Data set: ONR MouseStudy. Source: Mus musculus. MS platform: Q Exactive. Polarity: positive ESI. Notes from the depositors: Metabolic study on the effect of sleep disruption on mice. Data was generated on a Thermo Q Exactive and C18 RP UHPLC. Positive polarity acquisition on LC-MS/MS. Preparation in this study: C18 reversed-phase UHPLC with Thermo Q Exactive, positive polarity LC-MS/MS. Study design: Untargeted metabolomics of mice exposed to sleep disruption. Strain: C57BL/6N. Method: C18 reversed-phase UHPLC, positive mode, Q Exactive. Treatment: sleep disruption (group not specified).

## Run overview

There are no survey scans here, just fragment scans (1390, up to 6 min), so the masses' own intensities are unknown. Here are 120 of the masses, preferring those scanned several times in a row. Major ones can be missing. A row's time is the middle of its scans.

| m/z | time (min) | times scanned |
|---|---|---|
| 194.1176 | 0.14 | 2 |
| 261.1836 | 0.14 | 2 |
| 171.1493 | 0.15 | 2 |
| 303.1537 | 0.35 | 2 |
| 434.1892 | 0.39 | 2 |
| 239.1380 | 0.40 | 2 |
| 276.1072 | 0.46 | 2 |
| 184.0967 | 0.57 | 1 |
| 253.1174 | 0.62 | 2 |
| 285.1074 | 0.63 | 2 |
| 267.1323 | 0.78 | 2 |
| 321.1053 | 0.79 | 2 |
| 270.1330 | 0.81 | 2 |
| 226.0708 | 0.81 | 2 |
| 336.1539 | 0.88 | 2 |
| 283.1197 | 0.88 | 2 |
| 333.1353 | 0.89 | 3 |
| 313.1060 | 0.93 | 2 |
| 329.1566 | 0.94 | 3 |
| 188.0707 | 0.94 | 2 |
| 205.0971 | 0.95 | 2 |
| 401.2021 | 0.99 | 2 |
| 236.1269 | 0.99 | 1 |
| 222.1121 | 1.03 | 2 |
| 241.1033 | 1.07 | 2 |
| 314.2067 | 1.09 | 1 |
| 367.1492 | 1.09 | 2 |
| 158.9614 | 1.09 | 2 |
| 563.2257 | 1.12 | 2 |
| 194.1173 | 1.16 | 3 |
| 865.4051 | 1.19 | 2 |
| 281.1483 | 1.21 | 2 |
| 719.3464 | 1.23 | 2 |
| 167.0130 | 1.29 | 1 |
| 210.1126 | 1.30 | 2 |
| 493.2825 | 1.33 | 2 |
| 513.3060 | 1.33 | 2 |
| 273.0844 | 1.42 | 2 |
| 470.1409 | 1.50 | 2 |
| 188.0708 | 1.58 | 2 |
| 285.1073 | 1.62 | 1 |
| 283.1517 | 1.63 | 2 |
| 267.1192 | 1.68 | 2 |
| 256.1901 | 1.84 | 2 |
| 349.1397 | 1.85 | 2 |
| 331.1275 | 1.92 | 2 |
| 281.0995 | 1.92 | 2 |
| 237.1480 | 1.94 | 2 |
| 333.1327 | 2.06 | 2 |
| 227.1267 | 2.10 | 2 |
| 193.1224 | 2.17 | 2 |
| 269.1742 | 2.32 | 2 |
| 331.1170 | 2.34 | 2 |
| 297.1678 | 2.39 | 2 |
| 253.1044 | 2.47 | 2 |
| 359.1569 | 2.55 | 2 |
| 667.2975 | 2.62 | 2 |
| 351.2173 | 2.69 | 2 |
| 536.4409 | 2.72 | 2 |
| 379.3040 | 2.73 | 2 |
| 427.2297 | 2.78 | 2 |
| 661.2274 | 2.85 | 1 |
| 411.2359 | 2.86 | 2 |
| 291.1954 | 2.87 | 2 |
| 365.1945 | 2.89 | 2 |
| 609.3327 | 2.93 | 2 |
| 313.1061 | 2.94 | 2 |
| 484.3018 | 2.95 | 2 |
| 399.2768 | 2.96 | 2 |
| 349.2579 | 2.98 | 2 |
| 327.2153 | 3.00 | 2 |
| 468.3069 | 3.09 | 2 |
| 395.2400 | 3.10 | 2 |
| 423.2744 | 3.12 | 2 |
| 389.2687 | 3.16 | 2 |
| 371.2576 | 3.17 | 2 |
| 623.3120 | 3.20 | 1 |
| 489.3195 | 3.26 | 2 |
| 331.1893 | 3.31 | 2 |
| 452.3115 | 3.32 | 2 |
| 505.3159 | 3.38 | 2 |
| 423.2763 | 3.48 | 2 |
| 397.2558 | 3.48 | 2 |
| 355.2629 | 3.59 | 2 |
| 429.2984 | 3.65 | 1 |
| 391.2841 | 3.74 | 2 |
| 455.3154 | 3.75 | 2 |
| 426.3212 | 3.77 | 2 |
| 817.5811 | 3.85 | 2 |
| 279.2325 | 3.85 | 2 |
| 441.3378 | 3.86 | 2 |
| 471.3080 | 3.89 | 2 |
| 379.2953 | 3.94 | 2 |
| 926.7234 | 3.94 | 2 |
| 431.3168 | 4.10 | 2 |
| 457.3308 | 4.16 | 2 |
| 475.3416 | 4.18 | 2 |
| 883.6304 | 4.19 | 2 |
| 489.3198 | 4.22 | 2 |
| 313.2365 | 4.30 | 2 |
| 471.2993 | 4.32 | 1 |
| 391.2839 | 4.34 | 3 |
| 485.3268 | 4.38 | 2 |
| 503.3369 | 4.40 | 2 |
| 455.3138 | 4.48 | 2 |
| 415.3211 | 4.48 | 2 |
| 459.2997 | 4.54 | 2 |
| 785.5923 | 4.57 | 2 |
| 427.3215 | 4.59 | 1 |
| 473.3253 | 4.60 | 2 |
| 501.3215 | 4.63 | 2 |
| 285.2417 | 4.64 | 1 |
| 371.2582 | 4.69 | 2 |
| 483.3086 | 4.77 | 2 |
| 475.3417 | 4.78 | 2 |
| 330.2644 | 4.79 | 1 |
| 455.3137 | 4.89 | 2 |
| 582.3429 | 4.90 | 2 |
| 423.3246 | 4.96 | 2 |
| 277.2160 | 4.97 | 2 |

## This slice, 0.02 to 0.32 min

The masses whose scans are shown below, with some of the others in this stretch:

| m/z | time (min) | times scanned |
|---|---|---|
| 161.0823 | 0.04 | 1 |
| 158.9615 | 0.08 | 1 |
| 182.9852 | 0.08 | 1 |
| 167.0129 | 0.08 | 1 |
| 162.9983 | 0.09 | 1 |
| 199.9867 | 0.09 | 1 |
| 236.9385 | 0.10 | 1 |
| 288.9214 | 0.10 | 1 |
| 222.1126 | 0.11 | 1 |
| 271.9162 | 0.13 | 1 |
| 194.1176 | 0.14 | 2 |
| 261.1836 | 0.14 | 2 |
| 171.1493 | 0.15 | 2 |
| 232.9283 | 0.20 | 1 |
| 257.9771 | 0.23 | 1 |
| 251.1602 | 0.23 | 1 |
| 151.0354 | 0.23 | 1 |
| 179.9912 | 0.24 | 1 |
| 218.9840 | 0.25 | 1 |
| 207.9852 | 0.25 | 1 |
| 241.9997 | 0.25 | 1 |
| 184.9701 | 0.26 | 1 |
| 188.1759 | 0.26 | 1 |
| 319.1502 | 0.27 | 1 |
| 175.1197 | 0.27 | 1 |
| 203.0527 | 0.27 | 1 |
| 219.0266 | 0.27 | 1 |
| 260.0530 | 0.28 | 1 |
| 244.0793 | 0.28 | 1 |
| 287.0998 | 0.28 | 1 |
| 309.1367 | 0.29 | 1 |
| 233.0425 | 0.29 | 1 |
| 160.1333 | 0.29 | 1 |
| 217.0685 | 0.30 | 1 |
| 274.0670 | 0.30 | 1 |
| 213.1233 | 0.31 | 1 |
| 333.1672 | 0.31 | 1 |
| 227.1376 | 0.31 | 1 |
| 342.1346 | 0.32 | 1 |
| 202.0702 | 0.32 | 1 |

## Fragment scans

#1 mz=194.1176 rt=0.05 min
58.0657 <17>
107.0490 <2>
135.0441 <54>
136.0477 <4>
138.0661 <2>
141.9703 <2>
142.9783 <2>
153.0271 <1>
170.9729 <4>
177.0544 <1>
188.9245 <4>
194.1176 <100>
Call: C11H16NO2+; most likely C11H15NO2 as [M+H]+. No structure assigned. This scan alone may not settle the call. Estimated probability 0.88.
Ranked candidates for C11H15NO2 [M+H]+:
  Butyl 4-aminobenzoate, CCCCOC(=O)c1ccc(N)cc1: 0.23
  1,3-Benzodioxolylbutanamine, CCC(N)Cc1ccc2c(c1)OCO2: 0.03
  CNC(C)Cc1cccc(C(=O)O)c1 (in silico): 0.03
  none of these: 0.71
Assigned peaks:
  58.0657 C3H8N+
  135.0441 C8H7O2+ (C3H9N lost)
  194.1176 precursor

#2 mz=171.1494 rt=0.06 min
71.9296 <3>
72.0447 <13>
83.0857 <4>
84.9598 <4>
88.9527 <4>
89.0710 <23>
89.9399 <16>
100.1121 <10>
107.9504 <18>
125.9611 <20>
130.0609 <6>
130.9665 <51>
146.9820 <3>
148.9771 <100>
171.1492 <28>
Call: Ion formula probably C9H19N2O+. Some main peaks are unassigned, so the spectrum may be mixed.

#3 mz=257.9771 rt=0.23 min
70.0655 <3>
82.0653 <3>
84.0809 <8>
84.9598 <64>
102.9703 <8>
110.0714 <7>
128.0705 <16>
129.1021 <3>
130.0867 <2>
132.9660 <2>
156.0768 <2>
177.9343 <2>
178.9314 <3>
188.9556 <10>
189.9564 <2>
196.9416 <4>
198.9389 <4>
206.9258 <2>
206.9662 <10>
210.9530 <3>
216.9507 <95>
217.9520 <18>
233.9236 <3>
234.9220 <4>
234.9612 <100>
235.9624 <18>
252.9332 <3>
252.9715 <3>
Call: Reads as inorganic or metal-containing ion. Estimated probability 0.80.

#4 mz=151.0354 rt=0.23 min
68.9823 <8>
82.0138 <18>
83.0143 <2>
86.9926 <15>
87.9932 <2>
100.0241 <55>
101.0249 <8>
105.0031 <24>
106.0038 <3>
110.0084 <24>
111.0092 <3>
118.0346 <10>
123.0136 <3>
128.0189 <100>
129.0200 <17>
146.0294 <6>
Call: Likely magnesium adduct ion: MgC5H7N2O2+. Estimated probability 0.79.

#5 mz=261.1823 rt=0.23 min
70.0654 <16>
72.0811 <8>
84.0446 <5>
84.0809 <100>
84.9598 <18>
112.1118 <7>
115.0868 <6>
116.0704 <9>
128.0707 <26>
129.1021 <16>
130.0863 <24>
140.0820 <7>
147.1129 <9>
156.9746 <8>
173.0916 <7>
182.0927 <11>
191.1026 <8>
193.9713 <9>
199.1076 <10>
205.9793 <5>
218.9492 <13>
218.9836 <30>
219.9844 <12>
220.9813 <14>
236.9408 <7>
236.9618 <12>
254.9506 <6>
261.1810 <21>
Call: Fragments with one fitting formula: 173.0916 C7H13N2O3+, 147.1129 C6H15N2O2+, 116.0704 C5H10NO2+, 115.0868 C5H11N2O+, 112.1118 C7H14N+, 84.0809 C5H10N+, 72.0811 C4H10N+, 70.0654 C4H8N+.

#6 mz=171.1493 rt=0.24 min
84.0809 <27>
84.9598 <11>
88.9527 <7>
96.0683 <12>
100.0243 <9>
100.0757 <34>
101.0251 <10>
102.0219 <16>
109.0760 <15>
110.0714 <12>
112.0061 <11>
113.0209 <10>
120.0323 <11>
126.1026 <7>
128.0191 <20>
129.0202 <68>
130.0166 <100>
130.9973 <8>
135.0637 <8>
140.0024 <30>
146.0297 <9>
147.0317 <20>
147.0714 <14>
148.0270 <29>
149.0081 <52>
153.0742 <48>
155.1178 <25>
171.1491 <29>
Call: Ion formula probably C9H19N2O+. This scan alone may not settle the call. Some main peaks are unassigned, so the spectrum may be mixed.

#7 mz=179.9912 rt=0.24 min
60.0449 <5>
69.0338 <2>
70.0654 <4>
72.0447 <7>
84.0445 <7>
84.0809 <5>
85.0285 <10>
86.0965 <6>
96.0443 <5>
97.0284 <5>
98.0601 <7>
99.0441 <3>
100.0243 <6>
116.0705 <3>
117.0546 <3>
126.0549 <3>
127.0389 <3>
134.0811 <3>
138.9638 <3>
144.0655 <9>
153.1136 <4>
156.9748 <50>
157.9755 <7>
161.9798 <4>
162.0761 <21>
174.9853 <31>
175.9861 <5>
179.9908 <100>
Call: Ion formula probably C5H3NNaO5+. May be an in-source fragment. Some main peaks are unassigned, so the spectrum may be mixed.

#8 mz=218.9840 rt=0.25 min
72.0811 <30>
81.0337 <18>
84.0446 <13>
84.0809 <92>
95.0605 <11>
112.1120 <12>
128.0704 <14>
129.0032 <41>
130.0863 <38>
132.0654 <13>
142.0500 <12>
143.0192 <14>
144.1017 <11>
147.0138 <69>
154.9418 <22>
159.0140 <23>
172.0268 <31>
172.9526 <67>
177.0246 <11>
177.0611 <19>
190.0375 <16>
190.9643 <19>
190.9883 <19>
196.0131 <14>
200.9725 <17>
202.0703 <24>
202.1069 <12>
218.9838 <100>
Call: Ion formula probably C7H4N2NaO3S+. The call may need more than this one scan. Some main peaks are unassigned, so the spectrum may be mixed.

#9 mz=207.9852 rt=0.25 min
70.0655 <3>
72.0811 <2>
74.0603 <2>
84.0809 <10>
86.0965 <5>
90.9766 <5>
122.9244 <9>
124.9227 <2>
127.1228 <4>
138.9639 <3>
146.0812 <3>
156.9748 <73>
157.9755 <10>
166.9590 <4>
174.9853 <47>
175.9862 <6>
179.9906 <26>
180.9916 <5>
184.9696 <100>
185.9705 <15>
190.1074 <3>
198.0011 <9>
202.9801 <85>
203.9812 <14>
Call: Reads as inorganic or metal-containing ion. Estimated probability 0.80.

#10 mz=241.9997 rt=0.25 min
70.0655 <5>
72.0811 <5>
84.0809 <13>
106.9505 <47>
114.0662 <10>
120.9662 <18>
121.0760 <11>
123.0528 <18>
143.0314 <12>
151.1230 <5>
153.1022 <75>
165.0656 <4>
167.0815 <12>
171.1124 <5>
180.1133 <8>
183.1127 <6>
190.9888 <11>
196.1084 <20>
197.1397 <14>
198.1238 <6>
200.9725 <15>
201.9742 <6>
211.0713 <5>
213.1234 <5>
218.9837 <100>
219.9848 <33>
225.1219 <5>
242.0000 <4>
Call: Reads as inorganic or metal-containing ion. This scan alone may not settle the call. Estimated probability 0.78.

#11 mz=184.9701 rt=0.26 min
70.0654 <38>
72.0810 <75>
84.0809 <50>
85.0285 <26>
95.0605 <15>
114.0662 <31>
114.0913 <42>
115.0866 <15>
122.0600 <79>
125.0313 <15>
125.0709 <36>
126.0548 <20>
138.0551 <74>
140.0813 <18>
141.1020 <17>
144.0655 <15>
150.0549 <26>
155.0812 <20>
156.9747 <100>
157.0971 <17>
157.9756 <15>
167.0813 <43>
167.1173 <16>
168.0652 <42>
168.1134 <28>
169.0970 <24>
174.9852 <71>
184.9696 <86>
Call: Mass differences fit CO to 156.9747.

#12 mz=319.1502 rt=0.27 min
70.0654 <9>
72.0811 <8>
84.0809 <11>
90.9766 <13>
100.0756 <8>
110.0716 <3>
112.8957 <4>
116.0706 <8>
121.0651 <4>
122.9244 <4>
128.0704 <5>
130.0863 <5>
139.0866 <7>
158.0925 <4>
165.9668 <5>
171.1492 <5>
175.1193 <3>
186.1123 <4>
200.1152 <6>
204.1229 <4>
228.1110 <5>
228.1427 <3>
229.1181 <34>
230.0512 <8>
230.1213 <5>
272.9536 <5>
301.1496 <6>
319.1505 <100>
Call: Ion formula probably C13H23N2O7+. This scan alone may not settle the call. Estimated probability 0.65.
Assigned peaks:
  70.0654 C4H8N+
  72.0811 C4H10N+
  84.0809 C5H10N+
  100.0756 C5H10NO+
  116.0706 C5H10NO2+
  121.0651 C8H9O+
  128.0704 C6H10NO2+
  130.0863 C6H12NO2+
  139.0866 C7H11N2O+
  171.1492 C9H19N2O+
  186.1123 C9H16NO3+
  204.1229 C9H18NO4+
  228.1110 C10H16N2O4+•
  229.1181 C10H17N2O4+ (C3H6O3 lost)
  319.1505 precursor

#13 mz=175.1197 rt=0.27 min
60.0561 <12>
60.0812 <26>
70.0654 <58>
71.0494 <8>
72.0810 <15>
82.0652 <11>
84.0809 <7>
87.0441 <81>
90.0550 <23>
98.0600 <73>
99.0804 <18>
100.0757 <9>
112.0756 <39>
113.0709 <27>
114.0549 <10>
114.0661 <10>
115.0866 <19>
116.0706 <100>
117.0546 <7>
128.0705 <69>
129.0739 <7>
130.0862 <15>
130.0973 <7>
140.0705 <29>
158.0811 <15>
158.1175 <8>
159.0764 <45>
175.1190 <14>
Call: [M+H]+ of C6H14N4O2, probably Arginine, NC(N)=NCCCC(N)C(=O)O. Estimated probability 0.77. Class: Carboxylic acids and derivatives.
Ranked candidates for C6H14N4O2 [M+H]+:
  Arginine, NC(N)=NCCCC(N)C(=O)O: 0.77
  none of these: 0.23
Assigned peaks:
  60.0812 C3H10N+
  70.0654 C4H8N+
  71.0494 C4H7O+
  72.0810 C4H10N+
  82.0652 C5H8N+ (CH7N3O2 lost)
  84.0809 C5H10N+ (CH5N3O2 lost)
  87.0441 C4H7O2+ (C2H8N4 lost)
  90.0550 C3H8NO2+ (C3H7N3 lost)
  98.0600 C5H8NO+ (CH7N3O lost)
  100.0757 C5H10NO+ (CH5N3O lost)
  113.0709 C5H9N2O+ (CH6N2O lost)
  114.0549 C5H8NO2+ (CH7N3 lost)
  114.0661 C4H8N3O+ (C2H7NO lost)
  115.0866 C5H11N2O+ (CH4N2O lost)
  116.0706 C5H10NO2+ (CH5N3 lost)
  130.0973 C5H12N3O+ (CH3NO lost)
  175.1190 precursor

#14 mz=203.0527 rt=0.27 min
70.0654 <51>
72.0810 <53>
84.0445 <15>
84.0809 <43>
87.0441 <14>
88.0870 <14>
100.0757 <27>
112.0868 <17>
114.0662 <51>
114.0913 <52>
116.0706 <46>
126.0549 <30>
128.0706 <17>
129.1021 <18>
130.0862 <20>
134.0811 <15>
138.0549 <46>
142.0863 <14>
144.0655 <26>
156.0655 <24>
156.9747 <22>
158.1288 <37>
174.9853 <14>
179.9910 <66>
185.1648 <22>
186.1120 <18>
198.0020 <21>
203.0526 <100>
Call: Fragments with one fitting formula: 87.0441 C4H7O2+, 84.0445 C4H6NO+.

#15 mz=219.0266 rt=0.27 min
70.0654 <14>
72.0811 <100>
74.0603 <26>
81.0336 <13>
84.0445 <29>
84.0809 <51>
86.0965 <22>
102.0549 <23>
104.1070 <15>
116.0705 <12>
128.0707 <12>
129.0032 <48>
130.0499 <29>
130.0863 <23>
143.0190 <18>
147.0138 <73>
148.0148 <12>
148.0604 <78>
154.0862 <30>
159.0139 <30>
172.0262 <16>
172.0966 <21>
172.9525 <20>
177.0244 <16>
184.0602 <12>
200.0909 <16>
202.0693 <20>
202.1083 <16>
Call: Fragments with one fitting formula: 130.0499 C5H8NO3+, 102.0549 C4H8NO2+, 84.0445 C4H6NO+, 81.0336 C5H5O+, 74.0603 C3H8NO+, 70.0654 C4H8N+.

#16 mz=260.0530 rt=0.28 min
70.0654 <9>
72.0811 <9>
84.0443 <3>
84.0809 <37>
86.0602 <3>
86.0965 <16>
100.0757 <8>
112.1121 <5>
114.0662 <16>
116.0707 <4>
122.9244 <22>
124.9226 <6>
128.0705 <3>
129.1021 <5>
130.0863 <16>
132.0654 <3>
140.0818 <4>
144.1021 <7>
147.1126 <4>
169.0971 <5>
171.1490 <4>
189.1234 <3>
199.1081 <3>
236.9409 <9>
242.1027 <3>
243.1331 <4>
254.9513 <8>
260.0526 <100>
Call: [M+K]+ of C8H15NO6; a weak lead is N-acetylglucosamine, CC(=O)NC1C(O)OC(CO)C(O)C1O or something close to it. This ion alone may not settle the call. Estimated probability 0.69.
Assigned peaks:
  70.0654 C4H8N+
  72.0811 C4H10N+
  84.0443 C4H6NO+
  84.0809 C5H10N+
  86.0602 C4H8NO+
  86.0965 C5H12N+
  100.0757 C5H10NO+
  128.0705 C6H10NO2+
  130.0863 C6H12NO2+
  132.0654 C5H10NO3+
  260.0526 precursor

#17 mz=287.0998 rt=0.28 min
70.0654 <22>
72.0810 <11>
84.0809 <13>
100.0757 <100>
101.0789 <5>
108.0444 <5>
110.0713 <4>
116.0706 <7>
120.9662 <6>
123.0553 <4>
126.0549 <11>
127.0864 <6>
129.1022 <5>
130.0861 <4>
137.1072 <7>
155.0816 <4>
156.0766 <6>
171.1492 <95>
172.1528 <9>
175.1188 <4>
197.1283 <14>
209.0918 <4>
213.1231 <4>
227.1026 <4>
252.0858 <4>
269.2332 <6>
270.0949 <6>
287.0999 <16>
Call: Fragments with one fitting formula: 156.0766 C6H10N3O2+, 137.1072 C8H13N2+, 116.0706 C5H10NO2+, 84.0809 C5H10N+, 72.0810 C4H10N+, 70.0654 C4H8N+.

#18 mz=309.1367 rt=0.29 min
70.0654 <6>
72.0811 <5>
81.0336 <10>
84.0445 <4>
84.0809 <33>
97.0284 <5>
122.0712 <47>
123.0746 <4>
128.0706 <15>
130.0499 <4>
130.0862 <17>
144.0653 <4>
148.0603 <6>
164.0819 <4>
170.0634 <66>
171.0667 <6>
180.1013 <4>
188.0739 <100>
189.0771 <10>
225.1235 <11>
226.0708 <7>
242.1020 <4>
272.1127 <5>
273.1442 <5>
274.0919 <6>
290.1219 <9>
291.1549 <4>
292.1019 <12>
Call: [M]+ of C14H21N4O2S; best candidate, uncertain: Cc1ncc(C[n+]2c(CCO)sc(CCO)c2C)c(N)n1. This scan alone may not settle the call. Estimated probability 0.64.
Ranked candidates for C14H21N4O2S [M]+:
  Cc1ncc(C[n+]2c(CCO)sc(CCO)c2C)c(N)n1: 0.64
  none of these: 0.36
Assigned peaks:
  70.0654 C4H8N+
  72.0811 C4H10N+
  81.0336 C5H5O+
  84.0445 C4H6NO+
  84.0809 C5H10N+
  97.0284 C5H5O2+
  122.0712 C6H8N3+
  128.0706 C6H10NO2+
  130.0862 C6H12NO2+
  164.0819 C8H10N3O+
  170.0634 C8H12NOS+
  188.0739 C8H14NO2S+

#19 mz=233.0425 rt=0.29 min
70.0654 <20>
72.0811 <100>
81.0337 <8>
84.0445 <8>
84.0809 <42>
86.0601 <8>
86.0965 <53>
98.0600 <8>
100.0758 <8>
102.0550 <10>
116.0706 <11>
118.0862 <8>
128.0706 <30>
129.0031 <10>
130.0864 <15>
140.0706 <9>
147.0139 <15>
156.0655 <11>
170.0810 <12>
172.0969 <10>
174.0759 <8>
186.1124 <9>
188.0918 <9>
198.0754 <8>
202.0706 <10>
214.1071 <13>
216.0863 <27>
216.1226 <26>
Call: Fragments with one fitting formula: 116.0706 C5H10NO2+, 102.0550 C4H8NO2+, 86.0601 C4H8NO+, 84.0809 C5H10N+, 84.0445 C4H6NO+, 81.0337 C5H5O+, 72.0811 C4H10N+, 70.0654 C4H8N+.

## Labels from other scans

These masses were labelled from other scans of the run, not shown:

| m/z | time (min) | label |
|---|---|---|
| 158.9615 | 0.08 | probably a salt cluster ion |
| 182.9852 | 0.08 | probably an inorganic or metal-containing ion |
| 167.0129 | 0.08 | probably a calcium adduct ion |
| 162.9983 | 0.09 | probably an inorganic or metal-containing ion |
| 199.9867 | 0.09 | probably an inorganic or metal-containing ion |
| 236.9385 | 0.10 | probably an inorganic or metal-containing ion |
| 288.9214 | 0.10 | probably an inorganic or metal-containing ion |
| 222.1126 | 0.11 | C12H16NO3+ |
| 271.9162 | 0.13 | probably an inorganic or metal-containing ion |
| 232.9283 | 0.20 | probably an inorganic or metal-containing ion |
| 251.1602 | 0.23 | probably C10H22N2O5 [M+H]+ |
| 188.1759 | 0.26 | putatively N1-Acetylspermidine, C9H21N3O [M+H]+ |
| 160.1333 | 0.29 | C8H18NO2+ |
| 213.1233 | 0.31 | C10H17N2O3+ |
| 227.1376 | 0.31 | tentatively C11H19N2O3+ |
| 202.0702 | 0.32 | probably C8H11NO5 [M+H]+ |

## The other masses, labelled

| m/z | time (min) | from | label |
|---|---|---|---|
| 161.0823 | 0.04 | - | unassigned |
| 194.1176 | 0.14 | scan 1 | probably C11H15NO2 [M+H]+ |
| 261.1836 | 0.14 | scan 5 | unassigned |
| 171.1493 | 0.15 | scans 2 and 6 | tentatively C9H19N2O+ (the spectrum may be mixed) |
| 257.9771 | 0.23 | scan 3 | probably an inorganic or metal-containing ion |
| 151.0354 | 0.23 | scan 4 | probably a magnesium adduct ion |
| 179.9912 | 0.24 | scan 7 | tentatively C5H3NNaO5+ (the spectrum may be mixed) |
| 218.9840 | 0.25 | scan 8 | tentatively C7H4N2NaO3S+ (the spectrum may be mixed) |
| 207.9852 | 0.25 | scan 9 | probably an inorganic or metal-containing ion |
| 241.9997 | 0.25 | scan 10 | probably an inorganic or metal-containing ion |
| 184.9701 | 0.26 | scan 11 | unassigned |
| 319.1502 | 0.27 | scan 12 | tentatively C13H23N2O7+ |
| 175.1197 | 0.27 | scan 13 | likely Arginine, C6H14N4O2 [M+H]+ |
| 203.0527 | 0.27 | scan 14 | unassigned |
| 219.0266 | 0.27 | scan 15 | unassigned |
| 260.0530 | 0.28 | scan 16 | tentatively N-acetylglucosamine or an isomer, C8H15NO6 [M+K]+ |
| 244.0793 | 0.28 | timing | probably [M+Na]+ of the molecule that gives 260.0530 (tentatively N-acetylglucosamine or an isomer) |
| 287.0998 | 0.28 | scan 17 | unassigned |
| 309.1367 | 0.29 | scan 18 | tentatively Cc1ncc(C[n+]2c(CCO)sc(CCO)c2C)c(N)n1, C14H21N4O2S [M]+ |
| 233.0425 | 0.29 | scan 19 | unassigned |
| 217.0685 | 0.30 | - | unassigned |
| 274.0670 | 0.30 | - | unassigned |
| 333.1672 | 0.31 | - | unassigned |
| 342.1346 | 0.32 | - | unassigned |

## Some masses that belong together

- At 0.28 min, 2 masses probably come from one molecule, tentatively N-acetylglucosamine or an isomer (C8H15NO6): 260.0530 [M+K]+ and 244.0793 [M+Na]+.